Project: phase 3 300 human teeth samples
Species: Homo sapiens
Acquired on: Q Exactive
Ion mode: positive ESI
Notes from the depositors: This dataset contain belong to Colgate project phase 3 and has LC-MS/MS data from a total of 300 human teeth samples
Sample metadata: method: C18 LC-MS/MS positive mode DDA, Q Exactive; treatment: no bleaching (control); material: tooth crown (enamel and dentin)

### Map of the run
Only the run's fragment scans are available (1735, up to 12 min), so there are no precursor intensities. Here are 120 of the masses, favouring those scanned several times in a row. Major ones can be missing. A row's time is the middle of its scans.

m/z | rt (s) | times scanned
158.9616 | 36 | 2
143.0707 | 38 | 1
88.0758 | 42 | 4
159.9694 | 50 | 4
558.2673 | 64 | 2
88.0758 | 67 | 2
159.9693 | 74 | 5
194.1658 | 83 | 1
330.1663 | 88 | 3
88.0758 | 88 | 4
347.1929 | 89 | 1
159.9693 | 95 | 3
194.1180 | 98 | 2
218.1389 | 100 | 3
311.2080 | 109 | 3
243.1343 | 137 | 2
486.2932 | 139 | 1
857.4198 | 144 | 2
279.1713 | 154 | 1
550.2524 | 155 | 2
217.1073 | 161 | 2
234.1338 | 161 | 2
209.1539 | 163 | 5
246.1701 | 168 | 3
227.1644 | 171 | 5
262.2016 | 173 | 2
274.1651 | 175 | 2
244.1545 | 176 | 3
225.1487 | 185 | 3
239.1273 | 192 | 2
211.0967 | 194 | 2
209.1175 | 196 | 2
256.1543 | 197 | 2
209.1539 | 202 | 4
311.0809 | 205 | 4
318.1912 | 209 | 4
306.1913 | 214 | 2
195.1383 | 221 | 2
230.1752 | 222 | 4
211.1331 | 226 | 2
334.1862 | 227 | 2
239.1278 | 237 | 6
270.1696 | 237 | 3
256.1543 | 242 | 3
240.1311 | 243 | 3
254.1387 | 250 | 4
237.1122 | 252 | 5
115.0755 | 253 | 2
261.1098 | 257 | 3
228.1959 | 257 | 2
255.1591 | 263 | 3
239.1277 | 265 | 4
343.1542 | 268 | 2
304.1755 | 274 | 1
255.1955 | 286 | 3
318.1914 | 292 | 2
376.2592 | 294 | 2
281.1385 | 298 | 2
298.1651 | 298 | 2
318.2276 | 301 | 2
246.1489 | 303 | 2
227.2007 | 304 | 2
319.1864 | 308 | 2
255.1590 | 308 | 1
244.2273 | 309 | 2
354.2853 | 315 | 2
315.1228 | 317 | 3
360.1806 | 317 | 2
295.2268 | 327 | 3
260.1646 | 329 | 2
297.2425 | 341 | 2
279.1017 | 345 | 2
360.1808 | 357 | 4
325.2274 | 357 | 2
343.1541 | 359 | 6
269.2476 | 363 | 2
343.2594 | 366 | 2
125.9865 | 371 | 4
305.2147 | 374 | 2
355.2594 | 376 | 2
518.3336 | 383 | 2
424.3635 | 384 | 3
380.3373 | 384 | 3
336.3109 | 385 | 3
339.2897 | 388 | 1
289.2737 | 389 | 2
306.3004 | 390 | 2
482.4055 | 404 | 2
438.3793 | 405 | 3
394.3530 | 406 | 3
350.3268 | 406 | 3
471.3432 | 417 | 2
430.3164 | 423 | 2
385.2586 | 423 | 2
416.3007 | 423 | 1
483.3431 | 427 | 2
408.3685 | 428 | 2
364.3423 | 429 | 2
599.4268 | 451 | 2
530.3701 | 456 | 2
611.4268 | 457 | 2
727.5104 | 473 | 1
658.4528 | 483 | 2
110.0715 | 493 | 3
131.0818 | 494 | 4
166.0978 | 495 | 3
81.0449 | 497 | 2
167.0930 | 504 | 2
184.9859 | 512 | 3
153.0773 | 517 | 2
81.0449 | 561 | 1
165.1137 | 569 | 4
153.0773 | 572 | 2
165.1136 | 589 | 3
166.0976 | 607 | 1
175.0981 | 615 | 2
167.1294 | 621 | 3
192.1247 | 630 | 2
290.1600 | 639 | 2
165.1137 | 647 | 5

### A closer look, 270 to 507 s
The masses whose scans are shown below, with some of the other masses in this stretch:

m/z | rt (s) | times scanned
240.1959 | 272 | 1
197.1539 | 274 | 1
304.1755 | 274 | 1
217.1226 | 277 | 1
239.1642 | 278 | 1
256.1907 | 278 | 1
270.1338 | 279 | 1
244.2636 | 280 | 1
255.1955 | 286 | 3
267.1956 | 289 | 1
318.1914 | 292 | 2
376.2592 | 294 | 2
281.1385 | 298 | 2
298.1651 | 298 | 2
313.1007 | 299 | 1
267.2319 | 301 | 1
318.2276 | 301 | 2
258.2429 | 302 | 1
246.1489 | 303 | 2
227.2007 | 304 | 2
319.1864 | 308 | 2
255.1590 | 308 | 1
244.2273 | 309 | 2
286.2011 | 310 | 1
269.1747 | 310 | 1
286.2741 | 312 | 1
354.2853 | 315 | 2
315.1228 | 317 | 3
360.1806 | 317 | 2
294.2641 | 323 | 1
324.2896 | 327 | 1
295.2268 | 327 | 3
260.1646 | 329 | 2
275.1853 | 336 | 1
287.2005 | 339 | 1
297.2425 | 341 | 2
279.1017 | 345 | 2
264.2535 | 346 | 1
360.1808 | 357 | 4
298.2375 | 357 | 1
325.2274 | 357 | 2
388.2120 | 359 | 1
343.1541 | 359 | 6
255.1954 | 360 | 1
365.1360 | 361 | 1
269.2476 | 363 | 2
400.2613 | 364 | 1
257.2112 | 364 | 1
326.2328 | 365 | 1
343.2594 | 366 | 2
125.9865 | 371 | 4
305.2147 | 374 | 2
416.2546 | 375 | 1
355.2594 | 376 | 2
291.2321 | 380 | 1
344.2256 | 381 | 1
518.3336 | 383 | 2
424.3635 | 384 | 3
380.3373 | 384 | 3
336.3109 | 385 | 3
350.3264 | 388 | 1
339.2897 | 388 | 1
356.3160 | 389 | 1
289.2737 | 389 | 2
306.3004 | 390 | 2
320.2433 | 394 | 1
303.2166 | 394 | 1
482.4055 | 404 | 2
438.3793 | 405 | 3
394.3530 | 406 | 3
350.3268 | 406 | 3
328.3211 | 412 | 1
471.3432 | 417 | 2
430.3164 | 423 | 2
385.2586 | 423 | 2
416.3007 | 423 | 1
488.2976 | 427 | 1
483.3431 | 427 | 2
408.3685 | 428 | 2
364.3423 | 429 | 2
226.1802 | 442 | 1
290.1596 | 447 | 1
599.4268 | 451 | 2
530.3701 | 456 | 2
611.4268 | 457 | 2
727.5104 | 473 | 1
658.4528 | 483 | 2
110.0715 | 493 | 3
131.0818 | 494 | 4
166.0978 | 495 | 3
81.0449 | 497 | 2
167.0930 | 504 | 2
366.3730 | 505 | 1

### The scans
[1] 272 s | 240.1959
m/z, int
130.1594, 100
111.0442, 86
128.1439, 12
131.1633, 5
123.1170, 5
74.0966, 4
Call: Likely formula C14H25NO2 ([M+H]+, ion C14H26NO2+). Confidence 0.91.
Peak formulas, by exact mass:
- 130.1594 = C8H20N+ (C6H6O2 lost)
- 128.1439 = C8H18N+ (C6H8O2 lost)
- 123.1170 = C9H15+ (C5H11NO2 lost)
- 111.0442 = C6H7O2+ (C8H19N lost)
- 74.0966 = C4H12N+ (C10H14O2 lost)
Chance of each structure for C14H25NO2 [M+H]+:
- [5-[(octylamino)methyl]furan-2-yl]methanol, CCCCCCCCNCc1ccc(CO)o1 0.45
- [5-[(dibutylamino)methyl]furan-2-yl]methanol, CCCCN(CCCC)Cc1ccc(CO)o1 0.24
- [5-[[bis(2-methylpropyl)amino]methyl]furan-2-yl]methanol, CC(C)CN(Cc1ccc(CO)o1)CC(C)C 0.04
- something else 0.27

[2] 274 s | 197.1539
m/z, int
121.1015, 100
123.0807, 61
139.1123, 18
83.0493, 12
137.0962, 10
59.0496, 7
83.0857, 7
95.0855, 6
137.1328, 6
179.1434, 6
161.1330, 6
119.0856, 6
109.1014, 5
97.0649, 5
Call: Ion formula C12H21O2+; adduct and structure open. Confidence 1.00.
Peak formulas, by exact mass:
- 179.1434 = C12H19O+ (H2O lost)
- 161.1330 = C12H17+ (2 H2O lost)
- 139.1123 = C9H15O+ (C3H6O lost)
- 137.1328 = C10H17+ (C2H4O2 lost)
- 137.0962 = C9H13O+ (C3H8O lost)
- 123.0807 = C8H11O+ (C4H10O lost)
- 121.1015 = C9H13+ (C3H8O2 lost)
- 119.0856 = C9H11+
- 109.1014 = C8H13+ (C4H8O2 lost)
- 97.0649 = C6H9O+ (C6H12O lost)
- 95.0855 = C7H11+ (C5H10O2 lost)
- 83.0857 = C6H11+ (C6H10O2 lost)
- 83.0493 = C5H7O+ (C7H14O lost)
- 59.0496 = C3H7O+ (C9H14O lost)

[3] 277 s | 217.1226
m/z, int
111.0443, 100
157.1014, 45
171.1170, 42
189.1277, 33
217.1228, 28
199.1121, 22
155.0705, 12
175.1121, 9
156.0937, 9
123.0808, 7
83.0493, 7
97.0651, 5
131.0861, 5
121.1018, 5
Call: Ion formula C14H17O2+; adduct and structure open. Confidence 1.00.
Peak formulas, by exact mass:
- 217.1228 = precursor
- 199.1121 = C14H15O+ (H2O lost)
- 189.1277 = C13H17O+ (CO lost)
- 175.1121 = C12H15O+ (C2H2O lost)
- 171.1170 = C13H15+ (CH2O2 lost)
- 157.1014 = C12H13+ (C2H4O2 lost)
- 131.0861 = C10H11+ (C4H6O2 lost)
- 123.0808 = C8H11O+ (C6H6O lost)
- 121.1018 = C9H13+ (C5H4O2 lost)
- 111.0443 = C6H7O2+ (C8H10 lost)
- 97.0651 = C6H9O+ (C8H8O lost)
- 83.0493 = C5H7O+ (C9H10O lost)

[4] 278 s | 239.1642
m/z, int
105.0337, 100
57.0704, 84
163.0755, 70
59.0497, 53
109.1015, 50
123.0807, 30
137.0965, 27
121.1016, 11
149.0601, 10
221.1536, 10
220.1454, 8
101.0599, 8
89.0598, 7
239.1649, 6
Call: Ion formula C14H23O3+; adduct and structure open. Confidence 0.99.
Peak formulas, by exact mass:
- 239.1649 = precursor
- 221.1536 = C14H21O2+ (H2O lost)
- 137.0965 = C9H13O+ (C5H10O2 lost)
- 123.0807 = C8H11O+ (C6H12O2 lost)
- 121.1016 = C9H13+ (C5H10O3 lost)
- 109.1015 = C8H13+ (C6H10O3 lost)
- 105.0337 = C7H5O+
- 101.0599 = C5H9O2+ (C9H14O lost)
- 59.0497 = C3H7O+ (C11H16O2 lost)
- 57.0704 = C4H9+ (C10H14O3 lost)

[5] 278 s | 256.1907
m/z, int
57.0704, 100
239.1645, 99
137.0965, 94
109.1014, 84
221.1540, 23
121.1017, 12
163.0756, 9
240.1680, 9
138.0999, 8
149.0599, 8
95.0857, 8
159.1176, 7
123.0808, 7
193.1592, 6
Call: Ion formula C14H26NO3+; adduct and structure open. Confidence 1.00.
Peak formulas, by exact mass:
- 239.1645 = C14H23O3+ (NH3 lost)
- 221.1540 = C14H21O2+ (H2O + NH3 lost)
- 193.1592 = C13H21O+ (CH5NO2 lost)
- 159.1176 = C12H15+
- 137.0965 = C9H13O+ (C5H13NO2 lost)
- 123.0808 = C8H11O+ (C6H15NO2 lost)
- 121.1017 = C9H13+ (C5H13NO3 lost)
- 109.1014 = C8H13+ (C6H13NO3 lost)
- 95.0857 = C7H11+ (C7H15NO3 lost)
- 57.0704 = C4H9+ (C10H17NO3 lost)

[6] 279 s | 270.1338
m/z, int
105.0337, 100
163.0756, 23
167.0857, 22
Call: Likely formula C13H16O5 ([M+NH4]+, ion C13H20NO5+). Confidence 0.95. Likely class: Benzene and substituted derivatives.
Peak formulas, by exact mass:
- 163.0756 = C10H11O2+ (C3H9NO3 lost)
- 105.0337 = C7H5O+ (C6H15NO4 lost)

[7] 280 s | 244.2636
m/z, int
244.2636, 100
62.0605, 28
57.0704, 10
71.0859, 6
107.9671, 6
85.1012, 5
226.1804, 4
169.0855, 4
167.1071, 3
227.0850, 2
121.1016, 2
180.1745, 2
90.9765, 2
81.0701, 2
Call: Likely formula C15H33NO ([M+H]+, ion C15H34NO+). Confidence 0.98. Likely class: Organonitrogen compounds.
Peak formulas, by exact mass:
- 244.2636 = precursor
- 85.1012 = C6H13+ (C9H21NO lost)
- 81.0701 = C6H9+
- 71.0859 = C5H11+ (C10H23NO lost)
- 62.0605 = C2H8NO+ (C13H26 lost)
- 57.0704 = C4H9+ (C11H25NO lost)
Chance of each structure for C15H33NO [M+H]+:
- 2-(tridecan-2-ylamino)ethanol, CCCCCCCCCCCC(C)NCCO 0.48
- something else 0.52

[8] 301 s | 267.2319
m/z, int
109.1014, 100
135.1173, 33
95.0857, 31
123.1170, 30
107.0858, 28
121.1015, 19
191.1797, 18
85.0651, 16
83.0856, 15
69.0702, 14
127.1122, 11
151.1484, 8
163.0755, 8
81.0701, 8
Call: Likely formula C17H30O2 ([M+H]+, ion C17H31O2+). Confidence 0.80.
Peak formulas, by exact mass:
- 191.1797 = C14H23+ (C3H8O2 lost)
- 151.1484 = C11H19+ (C6H12O2 lost)
- 135.1173 = C10H15+ (C7H16O2 lost)
- 127.1122 = C8H15O+ (C9H16O lost)
- 123.1170 = C9H15+ (C8H16O2 lost)
- 121.1015 = C9H13+ (C8H18O2 lost)
- 109.1014 = C8H13+ (C9H18O2 lost)
- 107.0858 = C8H11+ (C9H20O2 lost)
- 95.0857 = C7H11+ (C10H20O2 lost)
- 85.0651 = C5H9O+ (C12H22O lost)
- 83.0856 = C6H11+ (C11H20O2 lost)
- 81.0701 = C6H9+ (C11H22O2 lost)
- 69.0702 = C5H9+ (C12H22O2 lost)

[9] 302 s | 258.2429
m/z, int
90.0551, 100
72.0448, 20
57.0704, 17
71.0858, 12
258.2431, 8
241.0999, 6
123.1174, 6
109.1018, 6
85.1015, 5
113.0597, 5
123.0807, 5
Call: Likely formula C15H31NO2 ([M+H]+, ion C15H32NO2+). Confidence 0.94.
Peak formulas, by exact mass:
- 258.2431 = precursor
- 123.1174 = C9H15+
- 123.0807 = C8H11O+
- 113.0597 = C6H9O2+
- 109.1018 = C8H13+
- 90.0551 = C3H8NO2+ (C12H24 lost)
- 85.1015 = C6H13+ (C9H19NO2 lost)
- 72.0448 = C3H6NO+ (C12H26O lost)
- 71.0858 = C5H11+ (C10H21NO2 lost)
- 57.0704 = C4H9+

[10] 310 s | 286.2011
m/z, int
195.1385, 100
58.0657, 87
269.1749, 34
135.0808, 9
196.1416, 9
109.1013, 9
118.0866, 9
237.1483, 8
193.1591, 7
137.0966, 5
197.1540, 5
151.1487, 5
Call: Ion formula C15H28NO4+; adduct and structure open. Confidence 0.98.
Peak formulas, by exact mass:
- 269.1749 = C15H25O4+ (NH3 lost)
- 237.1483 = C14H21O3+
- 197.1540 = C12H21O2+ (C3H7NO2 lost)
- 195.1385 = C12H19O2+ (C3H9NO2 lost)
- 193.1591 = C13H21O+ (C2H7NO3 lost)
- 151.1487 = C11H19+ (C4H9NO4 lost)
- 137.0966 = C9H13O+ (C6H15NO3 lost)
- 135.0808 = C9H11O+
- 109.1013 = C8H13+ (C7H15NO4 lost)

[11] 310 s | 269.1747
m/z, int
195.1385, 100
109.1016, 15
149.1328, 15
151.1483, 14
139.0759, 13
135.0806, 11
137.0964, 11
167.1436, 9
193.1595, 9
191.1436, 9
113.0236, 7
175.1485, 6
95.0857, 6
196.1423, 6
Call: Likely formula C15H24O4 ([M+H]+, ion C15H25O4+). Confidence 0.91.
Peak formulas, by exact mass:
- 195.1385 = C12H19O2+ (C3H6O2 lost)
- 193.1595 = C13H21O+ (C2H4O3 lost)
- 191.1436 = C13H19O+ (C2H6O3 lost)
- 175.1485 = C13H19+ (C2H6O4 lost)
- 167.1436 = C11H19O+ (C4H6O3 lost)
- 151.1483 = C11H19+ (C4H6O4 lost)
- 149.1328 = C11H17+ (C4H8O4 lost)
- 139.0759 = C8H11O2+ (C7H14O2 lost)
- 137.0964 = C9H13O+ (C6H12O3 lost)
- 135.0806 = C9H11O+ (C6H14O3 lost)
- 113.0236 = C5H5O3+ (C10H20O lost)
- 109.1016 = C8H13+ (C7H12O4 lost)
- 95.0857 = C7H11+ (C8H14O4 lost)

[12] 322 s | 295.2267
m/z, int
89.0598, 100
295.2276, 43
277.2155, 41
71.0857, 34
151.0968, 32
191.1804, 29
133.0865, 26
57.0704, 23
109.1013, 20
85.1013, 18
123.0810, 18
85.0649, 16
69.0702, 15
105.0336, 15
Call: Likely formula C18H30O3 ([M+H]+, ion C18H31O3+). Confidence 0.75.
Peak formulas, by exact mass:
- 295.2276 = precursor
- 277.2155 = C18H29O2+ (H2O lost)
- 191.1804 = C14H23+ (C4H8O3 lost)
- 123.0810 = C8H11O+ (C10H20O2 lost)
- 109.1013 = C8H13+ (C10H18O3 lost)
- 105.0336 = C7H5O+
- 85.1013 = C6H13+
- 85.0649 = C5H9O+
- 71.0857 = C5H11+
- 69.0702 = C5H9+
- 57.0704 = C4H9+

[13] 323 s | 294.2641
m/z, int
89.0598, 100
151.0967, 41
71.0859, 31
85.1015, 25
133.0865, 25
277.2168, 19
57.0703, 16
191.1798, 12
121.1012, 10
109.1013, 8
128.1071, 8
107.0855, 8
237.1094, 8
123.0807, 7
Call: Likely formula C15H32O4 ([M+NH4]+, ion C15H36NO4+). Confidence 0.91. Likely class: Organooxygen compounds.
Peak formulas, by exact mass:
- 191.1798 = C14H23+
- 151.0967 = C6H15O4+ (C9H21N lost)
- 123.0807 = C8H11O+
- 121.1012 = C9H13+
- 109.1013 = C8H13+
- 107.0855 = C8H11+
- 85.1015 = C6H13+
- 71.0859 = C5H11+
- 57.0703 = C4H9+
Chance of each structure for C15H32O4 [M+NH4]+:
- 2-[2-(2-nonoxyethoxy)ethoxy]ethanol, CCCCCCCCCOCCOCCOCCO 0.52
- 2-[2-[2-(7-methyloctoxy)ethoxy]ethoxy]ethanol, CC(C)CCCCCCOCCOCCOCCO 0.03
- something else 0.45

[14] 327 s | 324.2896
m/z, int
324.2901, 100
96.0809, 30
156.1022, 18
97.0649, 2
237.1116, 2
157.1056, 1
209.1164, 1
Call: Ion formula C20H38NO2+; adduct and structure open. Confidence 0.99.
Peak formulas, by exact mass:
- 324.2901 = precursor
- 156.1022 = C8H14NO2+ (C12H24 lost)
- 97.0649 = C6H9O+
- 96.0809 = C6H10N+

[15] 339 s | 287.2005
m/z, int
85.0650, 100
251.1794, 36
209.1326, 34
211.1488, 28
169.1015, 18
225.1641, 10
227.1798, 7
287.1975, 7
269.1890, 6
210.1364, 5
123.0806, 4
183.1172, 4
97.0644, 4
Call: Ion formula C19H27O2+; adduct and structure open. Confidence 0.99.
Peak formulas, by exact mass:
- 251.1794 = C19H23+ (2 H2O lost)
- 227.1798 = C17H23+ (C2H4O2 lost)
- 225.1641 = C17H21+ (C2H6O2 lost)
- 211.1488 = C16H19+ (C3H8O2 lost)
- 209.1326 = C16H17+
- 183.1172 = C14H15+ (C5H12O2 lost)
- 169.1015 = C13H13+ (C6H14O2 lost)
- 123.0806 = C8H11O+ (C11H16O lost)
- 97.0644 = C6H9O+ (C13H18O lost)
- 85.0650 = C5H9O+

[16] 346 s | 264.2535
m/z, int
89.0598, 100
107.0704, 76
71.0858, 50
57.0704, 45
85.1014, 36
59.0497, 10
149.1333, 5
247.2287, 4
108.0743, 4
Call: Likely formula C14H30O3 ([M+NH4]+, ion C14H34NO3+). Confidence 0.95.
Peak formulas, by exact mass:
- 107.0704 = C4H11O3+ (C10H23N lost)
- 85.1014 = C6H13+
- 71.0858 = C5H11+
- 59.0497 = C3H7O+
- 57.0704 = C4H9+
Chance of each structure for C14H30O3 [M+NH4]+:
- 2-(2-decoxyethoxy)ethanol, CCCCCCCCCCOCCOCCO 0.24
- 2-[2-(8-methylnonoxy)ethoxy]ethanol, CC(C)CCCCCCCOCCOCCO 0.08
- 2-[2-(7-methylnonoxy)ethoxy]ethanol, CCC(C)CCCCCCOCCOCCO 0.04
- something else 0.64

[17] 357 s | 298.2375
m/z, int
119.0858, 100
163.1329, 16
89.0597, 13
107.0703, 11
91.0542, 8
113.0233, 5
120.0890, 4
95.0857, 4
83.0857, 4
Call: Likely formula C17H28O3 ([M+NH4]+, ion C17H32NO3+). Confidence 0.92. Likely class: Benzene and substituted derivatives.
Peak formulas, by exact mass:
- 163.1329 = C8H19O3+ (C9H13N lost)
- 119.0858 = C9H11+
- 113.0233 = C5H5O3+ (C12H27N lost)
- 107.0703 = C4H11O3+ (C13H21N lost)
- 95.0857 = C7H11+
- 91.0542 = C7H7+
- 83.0857 = C6H11+
Chance of each structure for C17H28O3 [M+NH4]+:
- CCCCOCCOCCOC(C)(C)c1ccccc1 (in silico) 0.14
- something else 0.86

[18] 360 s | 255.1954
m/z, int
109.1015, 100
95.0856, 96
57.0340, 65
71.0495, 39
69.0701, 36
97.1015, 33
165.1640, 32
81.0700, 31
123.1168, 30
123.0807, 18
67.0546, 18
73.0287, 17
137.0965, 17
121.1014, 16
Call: Likely formula C15H26O3 ([M+H]+, ion C15H27O3+). Confidence 0.82.
Peak formulas, by exact mass:
- 165.1640 = C12H21+ (C3H6O3 lost)
- 137.0965 = C9H13O+ (C6H14O2 lost)
- 123.1168 = C9H15+ (C6H12O3 lost)
- 123.0807 = C8H11O+ (C7H16O2 lost)
- 121.1014 = C9H13+ (C6H14O3 lost)
- 109.1015 = C8H13+ (C7H14O3 lost)
- 97.1015 = C7H13+ (C8H14O3 lost)
- 95.0856 = C7H11+ (C8H16O3 lost)
- 81.0700 = C6H9+ (C9H18O3 lost)
- 73.0287 = C3H5O2+ (C12H22O lost)
- 71.0495 = C4H7O+ (C11H20O2 lost)
- 69.0701 = C5H9+ (C10H18O3 lost)
- 67.0546 = C5H7+ (C10H20O3 lost)
- 57.0340 = C3H5O+ (C12H22O2 lost)

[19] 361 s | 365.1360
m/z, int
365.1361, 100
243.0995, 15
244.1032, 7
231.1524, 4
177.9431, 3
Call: Ion formula C20H22NaO5+; adduct and structure open. Confidence 0.93.
Peak formulas, by exact mass:
- 365.1361 = precursor
- 243.0995 = C13H16NaO3+ (C7H6O2 lost)

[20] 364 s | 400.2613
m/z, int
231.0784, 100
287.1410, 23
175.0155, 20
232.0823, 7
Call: Formula candidates: C21H39NO4P+, score 0.77. Under C21H39NO4P+: peaks explained: 287.1410 C14H24O4P+, 231.0784 C10H16O4P+, 175.0155 C6H8O4P+.

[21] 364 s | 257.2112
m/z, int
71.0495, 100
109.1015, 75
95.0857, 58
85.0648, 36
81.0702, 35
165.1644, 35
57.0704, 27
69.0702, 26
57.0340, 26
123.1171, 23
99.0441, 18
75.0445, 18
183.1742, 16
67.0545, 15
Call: Likely formula C15H28O3 ([M+H]+, ion C15H29O3+). Confidence 0.76.
Peak formulas, by exact mass:
- 183.1742 = C12H23O+ (C3H6O2 lost)
- 165.1644 = C12H21+ (C3H8O3 lost)
- 123.1171 = C9H15+ (C6H14O3 lost)
- 109.1015 = C8H13+ (C7H16O3 lost)
- 99.0441 = C5H7O2+ (C10H22O lost)
- 95.0857 = C7H11+ (C8H18O3 lost)
- 85.0648 = C5H9O+ (C10H20O2 lost)
- 81.0702 = C6H9+ (C9H20O3 lost)
- 75.0445 = C3H7O2+ (C12H22O lost)
- 71.0495 = C4H7O+ (C11H22O2 lost)
- 69.0702 = C5H9+ (C10H20O3 lost)
- 67.0545 = C5H7+ (C10H22O3 lost)
- 57.0704 = C4H9+
- 57.0340 = C3H5O+

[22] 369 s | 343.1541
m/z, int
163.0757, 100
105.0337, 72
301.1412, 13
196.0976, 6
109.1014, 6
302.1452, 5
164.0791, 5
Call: [M+H]+ of C20H22O5; probably Di(propylene glycol) dibenzoate, CC(COCC(C)OC(=O)c1ccccc1)OC(=O)c1ccccc1 or a near isomer. Confidence 0.86. Likely class: Benzene and substituted derivatives.
Peak formulas, by exact mass:
- 163.0757 = C10H11O2+ (C10H12O3 lost)
- 109.1014 = C8H13+
- 105.0337 = C7H5O+
Chance of each structure for C20H22O5 [M+H]+:
- Di(propylene glycol) dibenzoate, CC(COCC(C)OC(=O)c1ccccc1)OC(=O)c1ccccc1 0.33
- 2-(2-benzoyloxypropoxy)propyl benzoate, CC(COC(=O)c1ccccc1)OCC(C)OC(=O)c1ccccc1 0.09
- 3-(3-benzoyloxypropoxy)propyl benzoate, O=C(OCCCOCCCOC(=O)c1ccccc1)c1ccccc1 0.08
- 2-(1-benzoyloxypropan-2-yloxy)propyl benzoate, CC(COC(=O)c1ccccc1)OC(C)COC(=O)c1ccccc1 0.08
- something else 0.42

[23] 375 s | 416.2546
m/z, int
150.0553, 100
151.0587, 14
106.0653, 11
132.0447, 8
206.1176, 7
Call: Likely formula C23H30N2O4 ([M+NH4]+, ion C23H34N3O4+). Confidence 0.97. Likely class: Benzene and substituted derivatives.
Peak formulas, by exact mass:
- 206.1176 = C12H16NO2+
- 150.0553 = C8H8NO2+
- 132.0447 = C8H6NO+
- 106.0653 = C7H8N+
Chance of each structure for C23H30N2O4 [M+NH4]+:
- CC(C)COC(=O)Nc1ccc(Cc2ccc(NC(=O)OCC(C)C)cc2)cc1 0.10
- CC(C)(C)OC(=O)Nc1ccc(Cc2ccc(NC(=O)OC(C)(C)C)cc2)cc1 0.09
- CCC(C)OC(=O)Nc1ccc(Cc2ccc(NC(=O)OC(C)CC)cc2)cc1 0.06
- CCCCOC(=O)Nc1ccc(Cc2ccc(NC(=O)OCCCC)cc2)cc1 0.05
- CC(C)(C)OC(=O)c1cc(Cc2ccc(N)c(C(=O)OC(C)(C)C)c2)ccc1N 0.03
- something else 0.67

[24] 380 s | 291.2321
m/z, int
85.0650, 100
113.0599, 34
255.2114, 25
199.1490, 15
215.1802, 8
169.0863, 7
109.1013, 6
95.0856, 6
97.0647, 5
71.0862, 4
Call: Ion formula C19H31O2+; adduct and structure open. Confidence 1.00.
Peak formulas, by exact mass:
- 255.2114 = C19H27+ (2 H2O lost)
- 215.1802 = C16H23+ (C3H8O2 lost)
- 113.0599 = C6H9O2+ (C13H22 lost)
- 109.1013 = C8H13+ (C11H18O2 lost)
- 97.0647 = C6H9O+ (C13H22O lost)
- 95.0856 = C7H11+ (C12H20O2 lost)
- 85.0650 = C5H9O+
- 71.0862 = C5H11+

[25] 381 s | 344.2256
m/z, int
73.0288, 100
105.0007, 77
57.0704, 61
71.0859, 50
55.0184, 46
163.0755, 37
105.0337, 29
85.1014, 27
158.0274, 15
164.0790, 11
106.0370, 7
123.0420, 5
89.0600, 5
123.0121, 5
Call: Likely formula C18H33NO3S ([M+H]+, ion C18H34NO3S+). Confidence 0.72.
Peak formulas, by exact mass:
- 163.0755 = C10H11O2+
- 158.0274 = C6H8NO2S+ (C12H26O lost)
- 123.0121 = C3H7O3S+
- 105.0337 = C7H5O+
- 105.0007 = C3H5O2S+
- 85.1014 = C6H13+
- 73.0288 = C3H5O2+
- 71.0859 = C5H11+
- 57.0704 = C4H9+
- 55.0184 = C3H3O+
Chance of each structure for C18H33NO3S [M+H]+:
- CCCCCCCCCCCCOC(=O)CCS(=O)CCC#N (in silico) 0.15
- something else 0.85

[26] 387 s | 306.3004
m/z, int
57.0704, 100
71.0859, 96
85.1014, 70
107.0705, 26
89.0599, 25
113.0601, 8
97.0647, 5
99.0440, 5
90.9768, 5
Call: Likely formula C17H36O3 ([M+NH4]+, ion C17H40NO3+). Confidence 0.94.
Peak formulas, by exact mass:
- 107.0705 = C4H11O3+ (C13H29N lost)
- 97.0647 = C6H9O+
- 85.1014 = C6H13+
- 71.0859 = C5H11+
- 57.0704 = C4H9+
Chance of each structure for C17H36O3 [M+NH4]+:
- 2-(2-tridecoxyethoxy)ethanol, CCCCCCCCCCCCCOCCOCCO 0.16
- something else 0.84

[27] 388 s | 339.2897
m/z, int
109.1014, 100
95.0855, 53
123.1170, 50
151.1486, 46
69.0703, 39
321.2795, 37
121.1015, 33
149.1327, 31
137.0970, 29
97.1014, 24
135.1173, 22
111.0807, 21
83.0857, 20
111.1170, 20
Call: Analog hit: FA 18:2;O | [M+H]+ | delta +42.0470 | +C3H6. Ion C21H39O3+, neutral C21H38O3. The scaffold is a hypothesis.
Peak formulas, by exact mass:
- 321.2795 = C21H37O2+ (H2O lost)
- 151.1486 = C11H19+ (C10H20O3 lost)
- 149.1327 = C11H17+ (C10H22O3 lost)
- 135.1173 = C10H15+
- 123.1170 = C9H15+
- 121.1015 = C9H13+
- 111.1170 = C8H15+
- 111.0807 = C7H11O+
- 109.1014 = C8H13+
- 97.1014 = C7H13+
- 95.0855 = C7H11+
- 83.0857 = C6H11+
- 69.0703 = C5H9+

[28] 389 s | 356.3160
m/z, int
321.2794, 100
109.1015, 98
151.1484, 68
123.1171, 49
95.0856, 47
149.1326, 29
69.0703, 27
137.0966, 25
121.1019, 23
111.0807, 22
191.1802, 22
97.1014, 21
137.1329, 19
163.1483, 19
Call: Comes out with scan 27, and together they fit one molecule, C21H38O3, as [M+H]+ there and [M+NH4]+ here. That would make the ion C21H42NO3+.
Peak formulas, by exact mass:
- 321.2794 = C21H37O2+ (H2O + NH3 lost)
- 191.1802 = C14H23+
- 163.1483 = C12H19+
- 151.1484 = C11H19+
- 149.1326 = C11H17+
- 137.1329 = C10H17+
- 137.0966 = C9H13O+
- 123.1171 = C9H15+
- 121.1019 = C9H13+
- 111.0807 = C7H11O+
- 109.1015 = C8H13+
- 97.1014 = C7H13+
- 95.0856 = C7H11+
- 69.0703 = C5H9+

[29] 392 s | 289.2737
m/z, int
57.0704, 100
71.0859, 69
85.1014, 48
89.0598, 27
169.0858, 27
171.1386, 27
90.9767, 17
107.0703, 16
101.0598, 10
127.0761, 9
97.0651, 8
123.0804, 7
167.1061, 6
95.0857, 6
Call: Comes out with scan 26, and the two masses fit one molecule, C17H36O3, as [M+NH4]+ there and [M+H]+ here. So this ion is probably C17H37O3+.
Peak formulas, by exact mass:
- 107.0703 = C4H11O3+ (C13H26 lost)
- 101.0598 = C5H9O2+
- 97.0651 = C6H9O+
- 95.0857 = C7H11+
- 85.1014 = C6H13+
- 71.0859 = C5H11+
- 57.0704 = C4H9+
Chance of each structure for C17H36O3 [M+H]+:
- 2-(2-tridecoxyethoxy)ethanol, CCCCCCCCCCCCCOCCOCCO 0.27
- something else 0.73

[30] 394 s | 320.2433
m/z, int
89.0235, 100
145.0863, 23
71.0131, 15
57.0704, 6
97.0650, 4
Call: Ion formula C16H34NO5+; adduct and structure open. Confidence 0.99.
Peak formulas, by exact mass:
- 145.0863 = C7H13O3+ (C9H21NO2 lost)
- 97.0650 = C6H9O+
- 89.0235 = C3H5O3+
- 71.0131 = C3H3O2+
- 57.0704 = C4H9+

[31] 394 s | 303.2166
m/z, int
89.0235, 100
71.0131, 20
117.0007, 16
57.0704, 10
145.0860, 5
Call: Tentatively dibutyl 2-butoxybutanedioate, CCCCOC(=O)CC(OCCCC)C(=O)OCCCC (C16H30O5, [M+H]+). Confidence 0.58.
Peak formulas, by exact mass:
- 145.0860 = C7H13O3+ (C9H18O2 lost)
- 89.0235 = C3H5O3+
- 71.0131 = C3H3O2+
- 57.0704 = C4H9+
Chance of each structure for C16H30O5 [M+H]+:
- dibutyl 2-butoxybutanedioate, CCCCOC(=O)CC(OCCCC)C(=O)OCCCC 0.58
- bis(2-methylpropyl) 2-(2-methylpropoxy)butanedioate, CC(C)COC(=O)CC(OCC(C)C)C(=O)OCC(C)C 0.09
- something else 0.33

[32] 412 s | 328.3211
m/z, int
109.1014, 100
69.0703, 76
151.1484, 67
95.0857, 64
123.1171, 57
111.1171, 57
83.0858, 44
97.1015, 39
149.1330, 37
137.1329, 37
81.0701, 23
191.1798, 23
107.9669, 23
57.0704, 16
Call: Likely formula C20H38O2 ([M+NH4]+, ion C20H42NO2+). Confidence 0.95.
Peak formulas, by exact mass:
- 151.1484 = C11H19+
- 149.1330 = C11H17+
- 137.1329 = C10H17+
- 123.1171 = C9H15+
- 111.1171 = C8H15+
- 109.1014 = C8H13+
- 97.1015 = C7H13+
- 95.0857 = C7H11+
- 83.0858 = C6H11+
- 81.0701 = C6H9+
- 69.0703 = C5H9+
- 57.0704 = C4H9+

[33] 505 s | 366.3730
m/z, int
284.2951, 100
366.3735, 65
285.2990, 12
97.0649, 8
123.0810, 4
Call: Likely formula C24H47NO ([M+H]+, ion C24H48NO+). Confidence 0.93.
Peak formulas, by exact mass:
- 366.3735 = precursor
- 284.2951 = C18H38NO+ (C6H10 lost)
- 123.0810 = C8H11O+
- 97.0649 = C6H9O+
Chance of each structure for C24H47NO [M+H]+:
- N-cyclohexyloctadecanamide, CCCCCCCCCCCCCCCCCC(=O)NC1CCCCC1 0.36
- something else 0.64

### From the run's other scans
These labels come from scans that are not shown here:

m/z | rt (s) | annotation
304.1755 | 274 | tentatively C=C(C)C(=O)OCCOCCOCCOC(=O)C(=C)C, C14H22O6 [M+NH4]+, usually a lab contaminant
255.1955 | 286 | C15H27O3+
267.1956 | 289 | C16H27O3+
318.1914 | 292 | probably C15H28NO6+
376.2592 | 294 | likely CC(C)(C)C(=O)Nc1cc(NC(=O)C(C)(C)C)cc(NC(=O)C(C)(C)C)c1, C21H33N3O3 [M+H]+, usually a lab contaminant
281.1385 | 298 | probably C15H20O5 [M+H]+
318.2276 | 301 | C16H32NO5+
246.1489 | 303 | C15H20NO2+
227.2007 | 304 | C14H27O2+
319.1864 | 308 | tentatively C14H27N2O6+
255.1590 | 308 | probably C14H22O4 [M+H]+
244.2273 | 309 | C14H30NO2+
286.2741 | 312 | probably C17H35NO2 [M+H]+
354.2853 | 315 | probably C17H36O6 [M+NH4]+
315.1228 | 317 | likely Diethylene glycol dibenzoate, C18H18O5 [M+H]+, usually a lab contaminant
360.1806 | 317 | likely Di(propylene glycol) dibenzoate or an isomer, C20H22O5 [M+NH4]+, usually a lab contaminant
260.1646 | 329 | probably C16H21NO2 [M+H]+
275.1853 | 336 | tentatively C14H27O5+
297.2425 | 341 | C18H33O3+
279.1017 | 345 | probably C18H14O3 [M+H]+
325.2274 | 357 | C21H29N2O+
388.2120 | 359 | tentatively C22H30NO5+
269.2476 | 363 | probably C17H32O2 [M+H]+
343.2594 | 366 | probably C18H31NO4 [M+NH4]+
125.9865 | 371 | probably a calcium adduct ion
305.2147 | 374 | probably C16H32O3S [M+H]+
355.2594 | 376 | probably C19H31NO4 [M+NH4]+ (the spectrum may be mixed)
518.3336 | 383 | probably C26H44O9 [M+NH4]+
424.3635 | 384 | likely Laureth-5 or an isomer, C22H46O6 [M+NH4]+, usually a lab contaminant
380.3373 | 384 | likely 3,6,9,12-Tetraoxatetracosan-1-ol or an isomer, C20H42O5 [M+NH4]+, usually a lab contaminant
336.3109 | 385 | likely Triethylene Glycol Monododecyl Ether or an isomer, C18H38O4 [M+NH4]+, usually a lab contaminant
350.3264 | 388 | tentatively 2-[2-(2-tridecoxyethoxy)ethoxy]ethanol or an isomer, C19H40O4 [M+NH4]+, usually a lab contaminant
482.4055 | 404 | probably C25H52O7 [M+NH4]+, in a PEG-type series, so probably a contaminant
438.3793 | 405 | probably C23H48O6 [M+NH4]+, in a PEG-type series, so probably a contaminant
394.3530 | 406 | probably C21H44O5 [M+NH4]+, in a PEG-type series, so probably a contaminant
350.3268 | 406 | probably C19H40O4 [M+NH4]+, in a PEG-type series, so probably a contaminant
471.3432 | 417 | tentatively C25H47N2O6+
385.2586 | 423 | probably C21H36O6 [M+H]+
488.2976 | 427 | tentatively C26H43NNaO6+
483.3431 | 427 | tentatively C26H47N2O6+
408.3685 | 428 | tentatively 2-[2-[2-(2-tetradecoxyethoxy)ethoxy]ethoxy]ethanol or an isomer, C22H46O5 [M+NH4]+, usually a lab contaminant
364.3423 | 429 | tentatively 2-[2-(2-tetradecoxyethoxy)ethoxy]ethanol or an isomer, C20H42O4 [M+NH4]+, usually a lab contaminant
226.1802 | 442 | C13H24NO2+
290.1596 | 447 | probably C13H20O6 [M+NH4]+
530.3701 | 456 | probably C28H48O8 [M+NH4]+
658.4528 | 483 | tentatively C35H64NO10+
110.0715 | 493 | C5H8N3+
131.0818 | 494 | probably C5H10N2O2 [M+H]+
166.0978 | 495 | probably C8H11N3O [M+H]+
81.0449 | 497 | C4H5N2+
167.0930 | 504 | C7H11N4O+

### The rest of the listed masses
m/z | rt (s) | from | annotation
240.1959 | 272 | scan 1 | probably C14H25NO2 [M+H]+
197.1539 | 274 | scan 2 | C12H21O2+
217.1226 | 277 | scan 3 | C14H17O2+
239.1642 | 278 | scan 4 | C14H23O3+
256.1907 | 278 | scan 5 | C14H26NO3+
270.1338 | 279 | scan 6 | probably C13H16O5 [M+NH4]+
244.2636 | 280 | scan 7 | probably C15H33NO [M+H]+
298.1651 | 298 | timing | probably [M+NH4]+ of the molecule that gives 281.1385 (C15H20O5)
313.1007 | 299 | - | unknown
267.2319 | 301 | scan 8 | probably C17H30O2 [M+H]+
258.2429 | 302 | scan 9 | probably C15H31NO2 [M+H]+
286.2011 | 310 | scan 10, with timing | probably [M+NH4]+ of the molecule that gives 269.1747 (C15H24O4)
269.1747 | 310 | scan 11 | probably C15H24O4 [M+H]+
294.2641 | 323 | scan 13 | probably C15H32O4 [M+NH4]+
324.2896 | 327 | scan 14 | C20H38NO2+
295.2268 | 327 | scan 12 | probably C18H30O3 [M+H]+
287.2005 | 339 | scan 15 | C19H27O2+
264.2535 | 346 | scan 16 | probably C14H30O3 [M+NH4]+
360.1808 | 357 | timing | probably [M+NH4]+ of the molecule that gives 343.1541 (likely Di(propylene glycol) dibenzoate or an isomer), usually a lab contaminant
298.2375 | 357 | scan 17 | probably C17H28O3 [M+NH4]+
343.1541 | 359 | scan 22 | likely Di(propylene glycol) dibenzoate or an isomer, C20H22O5 [M+H]+, usually a lab contaminant
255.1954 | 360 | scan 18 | probably C15H26O3 [M+H]+
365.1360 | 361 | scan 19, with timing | probably [M+Na]+ of the molecule that gives 343.1541 (likely Di(propylene glycol) dibenzoate or an isomer), usually a lab contaminant
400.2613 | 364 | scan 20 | unknown
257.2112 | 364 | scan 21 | probably C15H28O3 [M+H]+
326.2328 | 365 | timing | probably [M+H]+ of the molecule that gives 343.2594 (C18H31NO4)
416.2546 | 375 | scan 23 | probably C23H30N2O4 [M+NH4]+
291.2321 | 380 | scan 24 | C19H31O2+
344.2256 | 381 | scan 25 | probably C18H33NO3S [M+H]+
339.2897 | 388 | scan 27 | probably C21H38O3 [M+H]+
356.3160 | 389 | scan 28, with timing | probably [M+NH4]+ of the molecule that gives 339.2897 (C21H38O3)
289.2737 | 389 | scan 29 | probably C17H36O3 [M+H]+
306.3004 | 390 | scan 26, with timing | probably [M+NH4]+ of the molecule that gives 289.2737 (C17H36O3)
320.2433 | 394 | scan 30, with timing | probably [M+NH4]+ of the molecule that gives 303.2166 (tentatively dibutyl 2-butoxybutanedioate), usually a lab contaminant
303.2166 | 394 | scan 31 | tentatively dibutyl 2-butoxybutanedioate, C16H30O5 [M+H]+, usually a lab contaminant
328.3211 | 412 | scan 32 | probably C20H38O2 [M+NH4]+
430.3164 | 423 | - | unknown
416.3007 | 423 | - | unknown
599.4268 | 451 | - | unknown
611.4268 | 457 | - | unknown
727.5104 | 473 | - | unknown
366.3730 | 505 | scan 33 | probably C24H47NO [M+H]+

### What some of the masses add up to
- At 298 s, 2 masses probably come from one molecule, C15H20O5: 281.1385 [M+H]+ and 298.1651 [M+NH4]+.
- At 310 s, 2 masses probably come from one molecule, C15H24O4: 269.1747 [M+H]+ and 286.2011 [M+NH4]+.
- At 359 s, 3 masses probably come from one molecule, likely Di(propylene glycol) dibenzoate or an isomer (C20H22O5), usually a lab contaminant: 343.1541 [M+H]+, 365.1360 [M+Na]+ and 360.1808 [M+NH4]+.
- At 366 s, 2 masses probably come from one molecule, C18H31NO4: 343.2594 [M+NH4]+ and 326.2328 [M+H]+.
- At 388 s, 2 masses probably come from one molecule, C21H38O3: 339.2897 [M+H]+ and 356.3160 [M+NH4]+.
- At 389 s, 2 masses probably come from one molecule, C17H36O3: 289.2737 [M+H]+ and 306.3004 [M+NH4]+.
- At 394 s, 2 masses probably come from one molecule, tentatively dibutyl 2-butoxybutanedioate (C16H30O5), usually a lab contaminant: 303.2166 [M+H]+ and 320.2433 [M+NH4]+.